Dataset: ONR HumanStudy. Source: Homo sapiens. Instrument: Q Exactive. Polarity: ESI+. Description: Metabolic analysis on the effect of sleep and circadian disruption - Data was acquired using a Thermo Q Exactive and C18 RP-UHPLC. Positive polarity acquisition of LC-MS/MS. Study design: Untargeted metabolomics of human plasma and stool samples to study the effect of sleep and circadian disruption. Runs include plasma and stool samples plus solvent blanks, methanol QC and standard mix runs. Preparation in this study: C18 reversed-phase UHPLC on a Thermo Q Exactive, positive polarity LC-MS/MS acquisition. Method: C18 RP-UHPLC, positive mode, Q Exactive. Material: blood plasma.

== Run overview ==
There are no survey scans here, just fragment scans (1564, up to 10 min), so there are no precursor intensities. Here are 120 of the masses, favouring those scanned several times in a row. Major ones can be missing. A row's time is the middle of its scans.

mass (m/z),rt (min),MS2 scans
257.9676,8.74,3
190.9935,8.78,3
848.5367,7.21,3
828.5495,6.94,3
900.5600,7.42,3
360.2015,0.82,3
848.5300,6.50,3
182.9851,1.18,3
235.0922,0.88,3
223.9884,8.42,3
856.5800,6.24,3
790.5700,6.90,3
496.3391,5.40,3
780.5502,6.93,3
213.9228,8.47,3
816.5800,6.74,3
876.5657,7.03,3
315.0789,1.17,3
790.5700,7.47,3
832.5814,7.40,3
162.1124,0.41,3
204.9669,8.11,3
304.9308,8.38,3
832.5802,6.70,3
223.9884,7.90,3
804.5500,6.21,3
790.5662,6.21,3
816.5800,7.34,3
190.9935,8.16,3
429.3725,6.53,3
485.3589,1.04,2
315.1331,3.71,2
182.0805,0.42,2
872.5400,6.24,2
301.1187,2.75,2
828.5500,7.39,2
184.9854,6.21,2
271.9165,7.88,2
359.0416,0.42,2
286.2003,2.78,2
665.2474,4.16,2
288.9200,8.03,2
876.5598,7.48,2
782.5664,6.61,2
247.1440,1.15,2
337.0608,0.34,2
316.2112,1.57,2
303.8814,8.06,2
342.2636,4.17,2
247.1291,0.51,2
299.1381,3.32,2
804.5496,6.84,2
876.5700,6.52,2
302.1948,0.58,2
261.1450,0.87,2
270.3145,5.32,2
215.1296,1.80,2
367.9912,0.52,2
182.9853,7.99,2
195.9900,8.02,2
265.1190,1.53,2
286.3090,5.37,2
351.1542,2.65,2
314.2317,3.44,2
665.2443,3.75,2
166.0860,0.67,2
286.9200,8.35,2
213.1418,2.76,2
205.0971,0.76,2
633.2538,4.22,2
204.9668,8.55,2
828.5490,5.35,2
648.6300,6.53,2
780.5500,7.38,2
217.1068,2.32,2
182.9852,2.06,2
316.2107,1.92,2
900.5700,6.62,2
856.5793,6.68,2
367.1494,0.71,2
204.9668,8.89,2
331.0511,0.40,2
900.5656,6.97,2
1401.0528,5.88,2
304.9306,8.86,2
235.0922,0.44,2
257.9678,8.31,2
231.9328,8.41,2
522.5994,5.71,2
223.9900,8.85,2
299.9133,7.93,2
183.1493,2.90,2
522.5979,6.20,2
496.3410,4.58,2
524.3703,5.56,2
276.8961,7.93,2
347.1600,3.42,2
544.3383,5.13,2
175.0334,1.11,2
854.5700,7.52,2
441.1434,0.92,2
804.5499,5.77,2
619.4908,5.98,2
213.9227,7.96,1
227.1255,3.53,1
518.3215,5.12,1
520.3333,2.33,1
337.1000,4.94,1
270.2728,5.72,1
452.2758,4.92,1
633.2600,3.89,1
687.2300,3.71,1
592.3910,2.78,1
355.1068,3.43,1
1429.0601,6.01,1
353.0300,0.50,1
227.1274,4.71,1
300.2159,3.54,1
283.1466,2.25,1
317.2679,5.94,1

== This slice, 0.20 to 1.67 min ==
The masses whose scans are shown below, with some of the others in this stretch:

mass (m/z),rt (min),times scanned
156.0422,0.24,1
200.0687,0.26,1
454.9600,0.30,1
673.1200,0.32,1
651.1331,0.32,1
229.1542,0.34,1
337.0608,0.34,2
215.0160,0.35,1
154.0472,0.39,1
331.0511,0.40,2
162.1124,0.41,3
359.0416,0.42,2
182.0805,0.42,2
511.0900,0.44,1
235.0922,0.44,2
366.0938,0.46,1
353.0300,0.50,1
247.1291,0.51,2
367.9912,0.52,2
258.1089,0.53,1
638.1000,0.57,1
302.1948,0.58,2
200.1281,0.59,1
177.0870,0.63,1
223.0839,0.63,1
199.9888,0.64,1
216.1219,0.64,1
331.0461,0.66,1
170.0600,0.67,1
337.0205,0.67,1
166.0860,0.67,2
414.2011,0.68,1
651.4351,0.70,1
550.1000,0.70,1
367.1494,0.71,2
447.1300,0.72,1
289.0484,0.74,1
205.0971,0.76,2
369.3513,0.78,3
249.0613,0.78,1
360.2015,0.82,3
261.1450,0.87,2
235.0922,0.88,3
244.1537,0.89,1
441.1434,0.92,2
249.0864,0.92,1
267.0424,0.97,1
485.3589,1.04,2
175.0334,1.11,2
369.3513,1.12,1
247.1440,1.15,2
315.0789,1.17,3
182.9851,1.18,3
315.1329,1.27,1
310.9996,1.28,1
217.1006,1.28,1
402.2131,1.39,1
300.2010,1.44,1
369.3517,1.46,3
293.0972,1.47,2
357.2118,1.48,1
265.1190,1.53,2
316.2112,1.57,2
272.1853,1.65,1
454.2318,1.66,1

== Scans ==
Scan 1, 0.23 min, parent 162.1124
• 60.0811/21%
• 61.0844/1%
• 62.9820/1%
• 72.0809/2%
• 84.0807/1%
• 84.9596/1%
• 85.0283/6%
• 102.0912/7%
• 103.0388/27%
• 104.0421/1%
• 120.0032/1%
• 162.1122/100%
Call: The ion is C7H16NO3+.
Peak assignments: 60.0811 C3H10N+; 72.0809 C4H10N+ (loss of C3H6O3); 85.0283 C4H5O2+; 102.0912 C5H12NO+ (loss of C2H4O2); 103.0388 C4H7O3+ (loss of C3H9N); 162.1122 C7H16NO3+ precursor

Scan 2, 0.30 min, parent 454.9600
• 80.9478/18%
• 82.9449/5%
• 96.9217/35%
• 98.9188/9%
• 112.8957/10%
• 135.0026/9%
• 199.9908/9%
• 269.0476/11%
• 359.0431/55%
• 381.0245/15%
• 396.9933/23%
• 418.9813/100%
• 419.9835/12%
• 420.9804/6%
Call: Reads as inorganic or metal-containing ion. A better scan would help confirm this.

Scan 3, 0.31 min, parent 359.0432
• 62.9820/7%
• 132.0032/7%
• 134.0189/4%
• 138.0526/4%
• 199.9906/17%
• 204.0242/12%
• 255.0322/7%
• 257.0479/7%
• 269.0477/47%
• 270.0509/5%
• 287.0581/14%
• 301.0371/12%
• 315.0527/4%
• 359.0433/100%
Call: Best ion formula, uncertain: C10H8N8NaO6+. Another ion of the same compound would help confirm this.

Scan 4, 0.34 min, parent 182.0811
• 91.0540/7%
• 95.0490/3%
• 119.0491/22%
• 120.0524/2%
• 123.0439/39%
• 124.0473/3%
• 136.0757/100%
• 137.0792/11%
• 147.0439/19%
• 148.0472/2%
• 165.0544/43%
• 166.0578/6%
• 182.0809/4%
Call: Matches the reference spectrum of Tyrosine. Formula C9H11NO3, ion [M+H]+, structure NC(Cc1ccc(O)cc1)C(=O)O. (Organic acids and derivatives > Carboxylic acids and derivatives).
Peak assignments: 91.0540 C7H7+ (loss of C2H5NO3); 95.0490 C6H7O+ (loss of C3H5NO2); 119.0491 C8H7O+ (loss of CH5NO2); 123.0439 C7H7O2+ (loss of C2H5NO); 136.0757 C8H10NO+ (loss of CH2O2); 147.0439 C9H7O2+ (loss of H2O + NH3); 165.0544 C9H9O3+ (loss of NH3); 182.0809 C9H12NO3+ precursor

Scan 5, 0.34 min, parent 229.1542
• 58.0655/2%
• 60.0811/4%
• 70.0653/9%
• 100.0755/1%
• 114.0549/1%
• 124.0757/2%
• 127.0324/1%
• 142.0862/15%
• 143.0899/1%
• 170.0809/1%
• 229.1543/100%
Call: Likely Tmap, CC(C(=O)N1CCCC1C(=O)[O-])[N+](C)(C)C (C11H21N2O3, [M]+).
Candidates for C11H20N2O3 [M]+, with the chance of each: Tmap, CC(C(=O)N1CCCC1C(=O)[O-])[N+](C)(C)C, p=0.71; none of these, p=0.29
Peak assignments: 58.0655 C3H8N+; 60.0811 C3H10N+ protonated trimethylamine; 70.0653 C4H8N+ pyrrolinium (proline/pyrrolidine immonium); 100.0755 C5H10NO+; 114.0549 C5H8NO2+; 124.0757 C7H10NO+; 142.0862 C7H12NO2+ (loss of C4H9NO); 170.0809 C8H12NO3+ (loss of C3H9N); 229.1543 C11H21N2O3+ precursor

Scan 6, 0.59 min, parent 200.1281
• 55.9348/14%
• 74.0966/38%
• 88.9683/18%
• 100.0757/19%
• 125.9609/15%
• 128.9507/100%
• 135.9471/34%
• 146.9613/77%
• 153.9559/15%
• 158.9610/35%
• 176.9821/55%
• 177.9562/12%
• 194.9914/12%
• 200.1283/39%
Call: Best ion formula, uncertain: C10H18NO3+. Another ion of the same compound would help confirm this. Much of the strong signal is not assigned to this ion.

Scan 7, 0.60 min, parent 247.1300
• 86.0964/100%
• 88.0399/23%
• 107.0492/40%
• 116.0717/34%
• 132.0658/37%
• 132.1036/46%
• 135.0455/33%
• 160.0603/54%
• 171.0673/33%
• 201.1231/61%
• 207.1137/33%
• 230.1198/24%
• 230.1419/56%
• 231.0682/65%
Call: C10H19N2O5+; most likely C10H18N2O5 as [M+H]+. No structure assigned.
Peak assignments: 86.0964 C5H12N+; 88.0399 C3H6NO2+; 107.0492 C7H7O+; 132.0658 C5H10NO3+; 160.0603 C6H10NO4+ (loss of C4H9NO); 201.1231 C9H17N2O3+ (loss of CH2O2)

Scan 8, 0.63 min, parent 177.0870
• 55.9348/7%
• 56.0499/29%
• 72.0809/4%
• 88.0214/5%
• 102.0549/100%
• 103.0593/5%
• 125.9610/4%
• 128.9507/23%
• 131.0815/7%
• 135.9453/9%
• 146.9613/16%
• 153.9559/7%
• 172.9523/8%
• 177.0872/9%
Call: Tentatively Ethylenediaminediacetic acid, O=C(O)CNCCNCC(=O)O (C6H12N2O4, [M+H]+). Class: Carboxylic acids and derivatives.
Candidates for C6H12N2O4 [M+H]+, with the chance of each: Ethylenediaminediacetic acid, O=C(O)CNCCNCC(=O)O, p=0.68; 2-amino-4-(2-aminoacetyl)oxybutanoic acid, NCC(=O)OCCC(N)C(=O)O, p=0.05; none of these, p=0.27
Peak assignments: 56.0499 C3H6N+; 72.0809 C4H10N+; 102.0549 C4H8NO2+ (loss of C2H5NO2); 131.0815 C5H11N2O2+ (loss of CH2O2); 177.0872 C6H13N2O4+ precursor

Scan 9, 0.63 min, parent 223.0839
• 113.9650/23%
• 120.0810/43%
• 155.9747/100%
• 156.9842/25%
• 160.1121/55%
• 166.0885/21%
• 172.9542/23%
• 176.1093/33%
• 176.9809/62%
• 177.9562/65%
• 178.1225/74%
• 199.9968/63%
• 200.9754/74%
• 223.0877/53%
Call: Small ions: 120.0810 C8H10N+. No formula scored well. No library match.

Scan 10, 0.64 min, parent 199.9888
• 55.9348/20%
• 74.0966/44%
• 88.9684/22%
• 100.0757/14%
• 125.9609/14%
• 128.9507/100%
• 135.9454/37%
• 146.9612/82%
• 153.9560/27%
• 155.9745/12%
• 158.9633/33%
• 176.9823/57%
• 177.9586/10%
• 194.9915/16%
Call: Reads as inorganic or metal-containing ion.

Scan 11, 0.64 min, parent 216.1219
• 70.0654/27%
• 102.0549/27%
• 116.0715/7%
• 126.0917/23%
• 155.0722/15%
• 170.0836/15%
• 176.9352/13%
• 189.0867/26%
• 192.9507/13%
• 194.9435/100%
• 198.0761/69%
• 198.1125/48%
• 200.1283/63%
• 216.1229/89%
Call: Best ion formula, uncertain: C10H18NO4+. This spectrum alone may not be enough to confirm it.

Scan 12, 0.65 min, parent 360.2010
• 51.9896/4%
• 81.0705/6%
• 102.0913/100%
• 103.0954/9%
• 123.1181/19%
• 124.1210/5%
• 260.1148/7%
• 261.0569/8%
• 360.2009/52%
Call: Best ion formula, uncertain: C17H30NO7+. A better scan would help confirm this.
Peak assignments: 81.0705 C6H9+; 102.0913 C5H12NO+; 360.2009 C17H30NO7+ precursor

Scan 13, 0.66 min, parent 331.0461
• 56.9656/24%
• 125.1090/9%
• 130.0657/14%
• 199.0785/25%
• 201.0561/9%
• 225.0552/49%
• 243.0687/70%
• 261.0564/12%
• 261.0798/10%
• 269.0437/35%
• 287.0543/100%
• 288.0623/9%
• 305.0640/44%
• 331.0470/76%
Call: Likely calcium adduct ion: CaC15H15O6+. A better scan would help confirm this.

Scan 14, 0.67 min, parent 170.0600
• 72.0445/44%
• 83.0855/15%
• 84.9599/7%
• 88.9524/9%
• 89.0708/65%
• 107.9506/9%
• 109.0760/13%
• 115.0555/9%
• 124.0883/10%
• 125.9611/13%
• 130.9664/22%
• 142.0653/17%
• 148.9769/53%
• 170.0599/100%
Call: Best ion formula, uncertain: C11H8NO+. Much of the strong signal is not assigned to this ion.

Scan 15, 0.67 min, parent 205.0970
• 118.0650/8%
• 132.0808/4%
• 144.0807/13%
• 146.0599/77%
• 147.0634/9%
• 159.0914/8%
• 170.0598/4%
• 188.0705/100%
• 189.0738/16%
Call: [M+H]+, C11H12N2O2, C(c1c[nH]c2ccccc12)C(N)C(=O)O, Tryptophan [level 2] Alternative with the same formula: O=C(O)CNCc1c[nH]c2ccccc12.
Peak assignments: 118.0650 C8H8N+ (loss of C3H5NO2); 132.0808 C9H10N+ (loss of C2H3NO2); 144.0807 C10H10N+ (loss of CH3NO2); 146.0599 C9H8NO+ (loss of C2H5NO); 159.0914 C10H11N2+ (loss of CH2O2); 170.0598 C11H8NO+ (loss of H2O + NH3); 188.0705 C11H10NO2+ (loss of NH3)

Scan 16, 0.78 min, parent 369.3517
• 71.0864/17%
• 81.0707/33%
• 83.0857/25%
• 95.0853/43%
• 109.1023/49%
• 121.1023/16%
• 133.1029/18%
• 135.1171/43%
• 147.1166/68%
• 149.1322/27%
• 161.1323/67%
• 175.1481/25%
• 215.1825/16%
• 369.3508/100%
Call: The ion is C27H45+. Class: Steroids and steroid derivatives.
Candidates, with the chance of each: Cholestan-3-One, CC(C)CCCC(C)C1CCC2C3CCC4CC(=O)CCC4(C)C3CCC12C as [M+H-H2O]+, p=0.18; 5-beta-cholestan-3-beta,6-beta-diol, CC(C)CCCC(C)C1CCC2C3CC(O)C4CC(O)CCC4(C)C3CCC12C as [M+H-2H2O]+, p=0.07; 5beta-cholestane-3alpha,7alpha-diol, CC(C)CCCC(C)C1CCC2C3C(O)CC4CC(O)CCC4(C)C3CCC12C as [M+H-2H2O]+, p=0.06; 5alpha-Hydroxycholesterol, CC(C)CCCC(C)C1CCC2C3CCC4(O)CC(O)CCC4(C)C3CCC12C as [M+H-2H2O]+, p=0.06; CC(C)CCCC(C)C1CCC2C3CCC4CC(O)CC(O)C4(C)C3CCC12C as [M+H-2H2O]+, p=0.05; none of these, p=0.58
Peak assignments: 71.0864 C5H11+; 81.0707 C6H9+; 83.0857 C6H11+; 95.0853 C7H11+; 135.1171 C10H15+; 147.1166 C11H15+; 149.1322 C11H17+; 161.1323 C12H17+; 175.1481 C13H19+; 369.3508 C27H45+ precursor

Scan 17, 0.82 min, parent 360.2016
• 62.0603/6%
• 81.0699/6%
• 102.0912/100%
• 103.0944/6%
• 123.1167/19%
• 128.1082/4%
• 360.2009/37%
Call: C17H30NO7+; most likely C17H29NO7 as [M+H]+. No structure assigned.
Candidates for C17H29NO7 [M+H]+, with the chance of each: CC1(C)CC(OC(=O)CC(CC(=O)O)C(=O)O)CC(C)(C)N1CCO (in silico), p=0.13; none of these, p=0.87
Peak assignments: 62.0603 C2H8NO+; 81.0699 C6H9+; 102.0912 C5H12NO+; 123.1167 C9H15+; 360.2009 C17H30NO7+ precursor

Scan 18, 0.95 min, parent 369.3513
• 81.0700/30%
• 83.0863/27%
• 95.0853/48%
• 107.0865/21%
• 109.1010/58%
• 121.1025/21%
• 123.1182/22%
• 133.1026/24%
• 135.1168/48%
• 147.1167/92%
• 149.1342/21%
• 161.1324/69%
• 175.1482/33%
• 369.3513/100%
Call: The ion is C27H45+.
Peak assignments: 81.0700 C6H9+; 83.0863 C6H11+; 95.0853 C7H11+; 107.0865 C8H11+; 109.1010 C8H13+; 135.1168 C10H15+; 147.1167 C11H15+; 161.1324 C12H17+; 175.1482 C13H19+; 369.3513 C27H45+ precursor

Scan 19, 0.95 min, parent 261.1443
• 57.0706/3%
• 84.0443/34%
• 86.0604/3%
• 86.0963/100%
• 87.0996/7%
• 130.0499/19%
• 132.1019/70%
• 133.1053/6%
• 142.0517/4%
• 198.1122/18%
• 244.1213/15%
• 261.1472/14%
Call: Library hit: gamma-Glutamylleucine; C11H20N2O5; [M+H]+; CC(C)CC(NC(=O)CCC(N)C(=O)O)C(=O)O. A positional isomer or stereoisomer could give the same spectrum. Compound class: Carboxylic acids and derivatives.
Peak assignments: 84.0443 C4H6NO+; 86.0604 C4H8NO+; 86.0963 C5H12N+; 130.0499 C5H8NO3+; 132.1019 C6H14NO2+; 198.1122 C10H16NO3+ (loss of CH5NO2); 261.1472 C11H21N2O5+ precursor

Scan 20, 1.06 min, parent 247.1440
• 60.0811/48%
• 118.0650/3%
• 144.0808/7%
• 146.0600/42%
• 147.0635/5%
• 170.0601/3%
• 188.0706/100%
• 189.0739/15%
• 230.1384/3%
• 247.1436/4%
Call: [M+H]+ of Hypaphorine (C14H18N2O2); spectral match. C[N+](C)(C)C(Cc1c[nH]c2ccccc12)C(=O)[O-].
Peak assignments: 60.0811 C3H10N+ protonated trimethylamine; 118.0650 C8H8N+ from *c1c[nH]c2ccccc12; 144.0808 C10H10N+; 146.0600 C9H8NO+; 170.0601 C11H8NO+; 188.0706 C11H10NO2+ (loss of C3H9N); 247.1436 C14H19N2O2+ precursor

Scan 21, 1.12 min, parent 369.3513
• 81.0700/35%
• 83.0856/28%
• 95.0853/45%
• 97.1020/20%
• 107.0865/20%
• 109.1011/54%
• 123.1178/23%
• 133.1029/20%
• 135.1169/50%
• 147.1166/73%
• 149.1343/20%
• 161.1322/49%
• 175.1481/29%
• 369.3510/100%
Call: The ion is C27H45+. Class: Steroids and steroid derivatives.
Peak assignments: 81.0700 C6H9+; 83.0856 C6H11+; 95.0853 C7H11+; 97.1020 C7H13+; 109.1011 C8H13+; 135.1169 C10H15+; 147.1166 C11H15+; 161.1322 C12H17+; 175.1481 C13H19+; 369.3510 C27H45+ precursor

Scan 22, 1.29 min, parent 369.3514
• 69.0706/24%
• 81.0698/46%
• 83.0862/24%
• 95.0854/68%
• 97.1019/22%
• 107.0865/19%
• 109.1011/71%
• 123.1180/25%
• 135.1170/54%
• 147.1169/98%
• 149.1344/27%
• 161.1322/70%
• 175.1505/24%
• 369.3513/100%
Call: The ion is C27H45+.
Peak assignments: 69.0706 C5H9+; 81.0698 C6H9+; 83.0862 C6H11+; 95.0854 C7H11+; 97.1019 C7H13+; 107.0865 C8H11+; 109.1011 C8H13+; 135.1170 C10H15+; 147.1169 C11H15+; 161.1322 C12H17+; 369.3513 C27H45+ precursor

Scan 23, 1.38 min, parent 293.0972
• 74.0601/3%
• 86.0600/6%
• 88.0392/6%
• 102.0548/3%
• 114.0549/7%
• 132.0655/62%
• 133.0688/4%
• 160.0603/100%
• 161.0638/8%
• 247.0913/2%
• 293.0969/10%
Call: EDTA, C10H16N2O8, [M+H]+, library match (level 2). SMILES O=C(O)CN(CCN(CC(=O)O)CC(=O)O)CC(=O)O.
Peak assignments: 74.0601 C3H8NO+; 86.0600 C4H8NO+; 88.0392 C3H6NO2+; 102.0548 C4H8NO2+; 114.0549 C5H8NO2+; 132.0655 C5H10NO3+; 160.0603 C6H10NO4+ from *CCN(CC(=O)O)CC(=O)O; 247.0913 C9H15N2O6+ (loss of CH2O2); 293.0969 C10H17N2O8+ precursor

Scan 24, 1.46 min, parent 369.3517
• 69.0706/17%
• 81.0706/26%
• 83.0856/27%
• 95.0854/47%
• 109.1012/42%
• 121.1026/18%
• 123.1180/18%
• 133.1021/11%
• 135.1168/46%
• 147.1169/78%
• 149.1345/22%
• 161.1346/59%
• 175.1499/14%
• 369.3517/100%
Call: The ion is C27H45+.
Candidates, with the chance of each: Cholestan-3-One, CC(C)CCCC(C)C1CCC2C3CCC4CC(=O)CCC4(C)C3CCC12C as [M+H-H2O]+, p=0.18; 5-beta-cholestan-3-beta,6-beta-diol, CC(C)CCCC(C)C1CCC2C3CC(O)C4CC(O)CCC4(C)C3CCC12C as [M+H-2H2O]+, p=0.07; 5beta-cholestane-3alpha,7alpha-diol, CC(C)CCCC(C)C1CCC2C3C(O)CC4CC(O)CCC4(C)C3CCC12C as [M+H-2H2O]+, p=0.06; 5alpha-Hydroxycholesterol, CC(C)CCCC(C)C1CCC2C3CCC4(O)CC(O)CCC4(C)C3CCC12C as [M+H-2H2O]+, p=0.06; CC(C)CCCC(C)C1CCC2C3CCC4CC(O)CC(O)C4(C)C3CCC12C as [M+H-2H2O]+, p=0.05; none of these, p=0.58
Peak assignments: 69.0706 C5H9+; 81.0706 C6H9+; 83.0856 C6H11+; 95.0854 C7H11+; 109.1012 C8H13+; 133.1021 C10H13+; 135.1168 C10H15+; 147.1169 C11H15+; 369.3517 C27H45+ precursor

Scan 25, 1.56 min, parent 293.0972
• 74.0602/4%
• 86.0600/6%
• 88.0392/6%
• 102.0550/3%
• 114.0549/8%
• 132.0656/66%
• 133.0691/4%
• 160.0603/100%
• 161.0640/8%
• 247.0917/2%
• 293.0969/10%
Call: C10H16N2O8, seen as [M+H]+. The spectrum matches EDTA, O=C(O)CN(CCN(CC(=O)O)CC(=O)O)CC(=O)O (MSI level 2). Belongs to Organic acids and derivatives / Carboxylic acids and derivatives.
Peak assignments: 74.0602 C3H8NO+; 86.0600 C4H8NO+; 88.0392 C3H6NO2+; 102.0550 C4H8NO2+; 114.0549 C5H8NO2+; 132.0656 C5H10NO3+; 160.0603 C6H10NO4+ from *CCN(CC(=O)O)CC(=O)O; 247.0917 C9H15N2O6+ (loss of CH2O2); 293.0969 C10H17N2O8+ precursor

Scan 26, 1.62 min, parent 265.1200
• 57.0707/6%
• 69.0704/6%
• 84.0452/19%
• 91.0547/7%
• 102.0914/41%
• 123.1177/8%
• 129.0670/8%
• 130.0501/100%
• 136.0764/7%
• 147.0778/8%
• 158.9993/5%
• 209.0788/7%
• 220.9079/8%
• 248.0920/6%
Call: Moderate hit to Phenylacetylglutamine, NC(=O)CCC(NC(=O)Cc1ccccc1)C(=O)O; C13H16N2O4 as [M+H]+. The formula is firmer than the structure. Class: Organic acids and derivatives > Carboxylic acids and derivatives.
Peak assignments: 84.0452 C4H6NO+; 91.0547 C7H7+; 102.0914 C5H12NO+; 130.0501 C5H8NO3+; 136.0764 C8H10NO+; 248.0920 C13H14NO4+ (loss of NH3)

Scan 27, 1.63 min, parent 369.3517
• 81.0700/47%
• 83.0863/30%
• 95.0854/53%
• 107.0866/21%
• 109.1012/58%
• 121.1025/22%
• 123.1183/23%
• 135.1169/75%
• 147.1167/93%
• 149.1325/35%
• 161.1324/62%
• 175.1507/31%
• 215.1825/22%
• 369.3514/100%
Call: The ion is C27H45+.
Peak assignments: 81.0700 C6H9+; 83.0863 C6H11+; 95.0854 C7H11+; 109.1012 C8H13+; 135.1169 C10H15+; 147.1167 C11H15+; 149.1325 C11H17+; 161.1324 C12H17+; 369.3514 C27H45+ precursor

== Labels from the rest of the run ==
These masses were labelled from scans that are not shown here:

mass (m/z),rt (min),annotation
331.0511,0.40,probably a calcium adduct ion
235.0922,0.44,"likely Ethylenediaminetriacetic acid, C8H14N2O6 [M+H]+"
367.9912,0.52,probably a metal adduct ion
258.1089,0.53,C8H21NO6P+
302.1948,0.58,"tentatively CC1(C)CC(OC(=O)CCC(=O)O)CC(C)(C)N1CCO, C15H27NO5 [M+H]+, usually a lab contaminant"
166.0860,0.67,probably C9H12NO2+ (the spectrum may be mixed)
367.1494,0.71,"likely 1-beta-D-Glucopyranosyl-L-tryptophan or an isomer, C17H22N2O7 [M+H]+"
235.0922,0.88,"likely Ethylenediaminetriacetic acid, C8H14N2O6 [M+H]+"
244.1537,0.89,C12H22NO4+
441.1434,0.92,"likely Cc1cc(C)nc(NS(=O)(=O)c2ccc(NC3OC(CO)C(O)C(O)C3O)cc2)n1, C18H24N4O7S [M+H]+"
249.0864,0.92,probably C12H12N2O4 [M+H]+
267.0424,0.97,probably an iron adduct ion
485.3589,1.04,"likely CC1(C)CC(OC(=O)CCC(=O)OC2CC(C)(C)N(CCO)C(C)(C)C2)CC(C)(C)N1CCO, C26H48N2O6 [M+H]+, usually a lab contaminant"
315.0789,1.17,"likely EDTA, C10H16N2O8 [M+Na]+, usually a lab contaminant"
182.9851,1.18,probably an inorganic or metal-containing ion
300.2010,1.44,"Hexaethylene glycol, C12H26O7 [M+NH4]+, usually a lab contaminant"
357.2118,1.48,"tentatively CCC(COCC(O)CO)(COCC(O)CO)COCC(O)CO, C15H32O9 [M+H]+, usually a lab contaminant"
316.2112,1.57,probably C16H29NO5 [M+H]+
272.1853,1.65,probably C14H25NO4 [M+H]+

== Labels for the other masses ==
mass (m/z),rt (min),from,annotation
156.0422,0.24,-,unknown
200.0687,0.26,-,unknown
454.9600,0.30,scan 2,probably an inorganic or metal-containing ion
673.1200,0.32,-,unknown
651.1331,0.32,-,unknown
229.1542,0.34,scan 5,"likely Tmap, C11H21N2O3 [M]+"
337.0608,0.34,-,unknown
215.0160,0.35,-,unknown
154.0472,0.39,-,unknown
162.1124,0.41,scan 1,C7H16NO3+
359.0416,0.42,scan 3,tentatively C10H8N8NaO6+
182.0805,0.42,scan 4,"putatively Tyrosine, C9H11NO3 [M+H]+"
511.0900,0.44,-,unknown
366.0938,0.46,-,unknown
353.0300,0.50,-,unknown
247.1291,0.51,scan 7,probably C10H18N2O5 [M+H]+
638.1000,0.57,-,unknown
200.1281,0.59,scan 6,tentatively C10H18NO3+ (the spectrum may be mixed)
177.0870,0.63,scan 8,"tentatively Ethylenediaminediacetic acid, C6H12N2O4 [M+H]+"
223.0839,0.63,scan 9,unknown
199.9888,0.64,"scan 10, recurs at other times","probably an inorganic or metal-containing ion (perhaps background, or a peak's tail)"
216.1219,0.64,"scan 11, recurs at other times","tentatively C10H18NO4+ (perhaps background, or a peak's tail)"
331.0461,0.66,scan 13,probably a calcium adduct ion
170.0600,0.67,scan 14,tentatively C11H8NO+ (the spectrum may be mixed)
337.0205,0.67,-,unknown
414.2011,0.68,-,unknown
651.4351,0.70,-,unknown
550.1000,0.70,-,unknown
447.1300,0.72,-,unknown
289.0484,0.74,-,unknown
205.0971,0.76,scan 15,"putatively Tryptophan or an isomer, C11H12N2O2 [M+H]+"
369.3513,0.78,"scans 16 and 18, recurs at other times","C27H45+ (perhaps background, or a peak's tail)"
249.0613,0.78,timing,probably [M+2Na-H]+ of the molecule that gives 205.0971 (putatively Tryptophan or an isomer)
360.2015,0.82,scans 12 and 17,probably C17H29NO7 [M+H]+
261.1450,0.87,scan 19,"putatively gamma-Glutamylleucine or an isomer, C11H20N2O5 [M+H]+"
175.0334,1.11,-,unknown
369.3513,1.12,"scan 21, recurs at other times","C27H45+ (perhaps background, or a peak's tail)"
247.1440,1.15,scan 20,"putatively Hypaphorine, C14H18N2O2 [M+H]+"
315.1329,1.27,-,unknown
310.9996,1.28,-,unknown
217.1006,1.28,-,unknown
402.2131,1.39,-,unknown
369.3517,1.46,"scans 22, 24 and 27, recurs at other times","C27H45+ (perhaps background, or a peak's tail)"
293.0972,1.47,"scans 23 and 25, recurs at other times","putatively EDTA, C10H16N2O8 [M+H]+, usually a lab contaminant (perhaps background, or a peak's tail)"
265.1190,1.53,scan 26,"tentatively Phenylacetylglutamine or an isomer, C13H16N2O4 [M+H]+"
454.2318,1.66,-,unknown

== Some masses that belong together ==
- At 0.76 min, 2 masses probably come from one molecule, putatively Tryptophan or an isomer (C11H12N2O2): 205.0971 [M+H]+ and 249.0613 [M+2Na-H]+.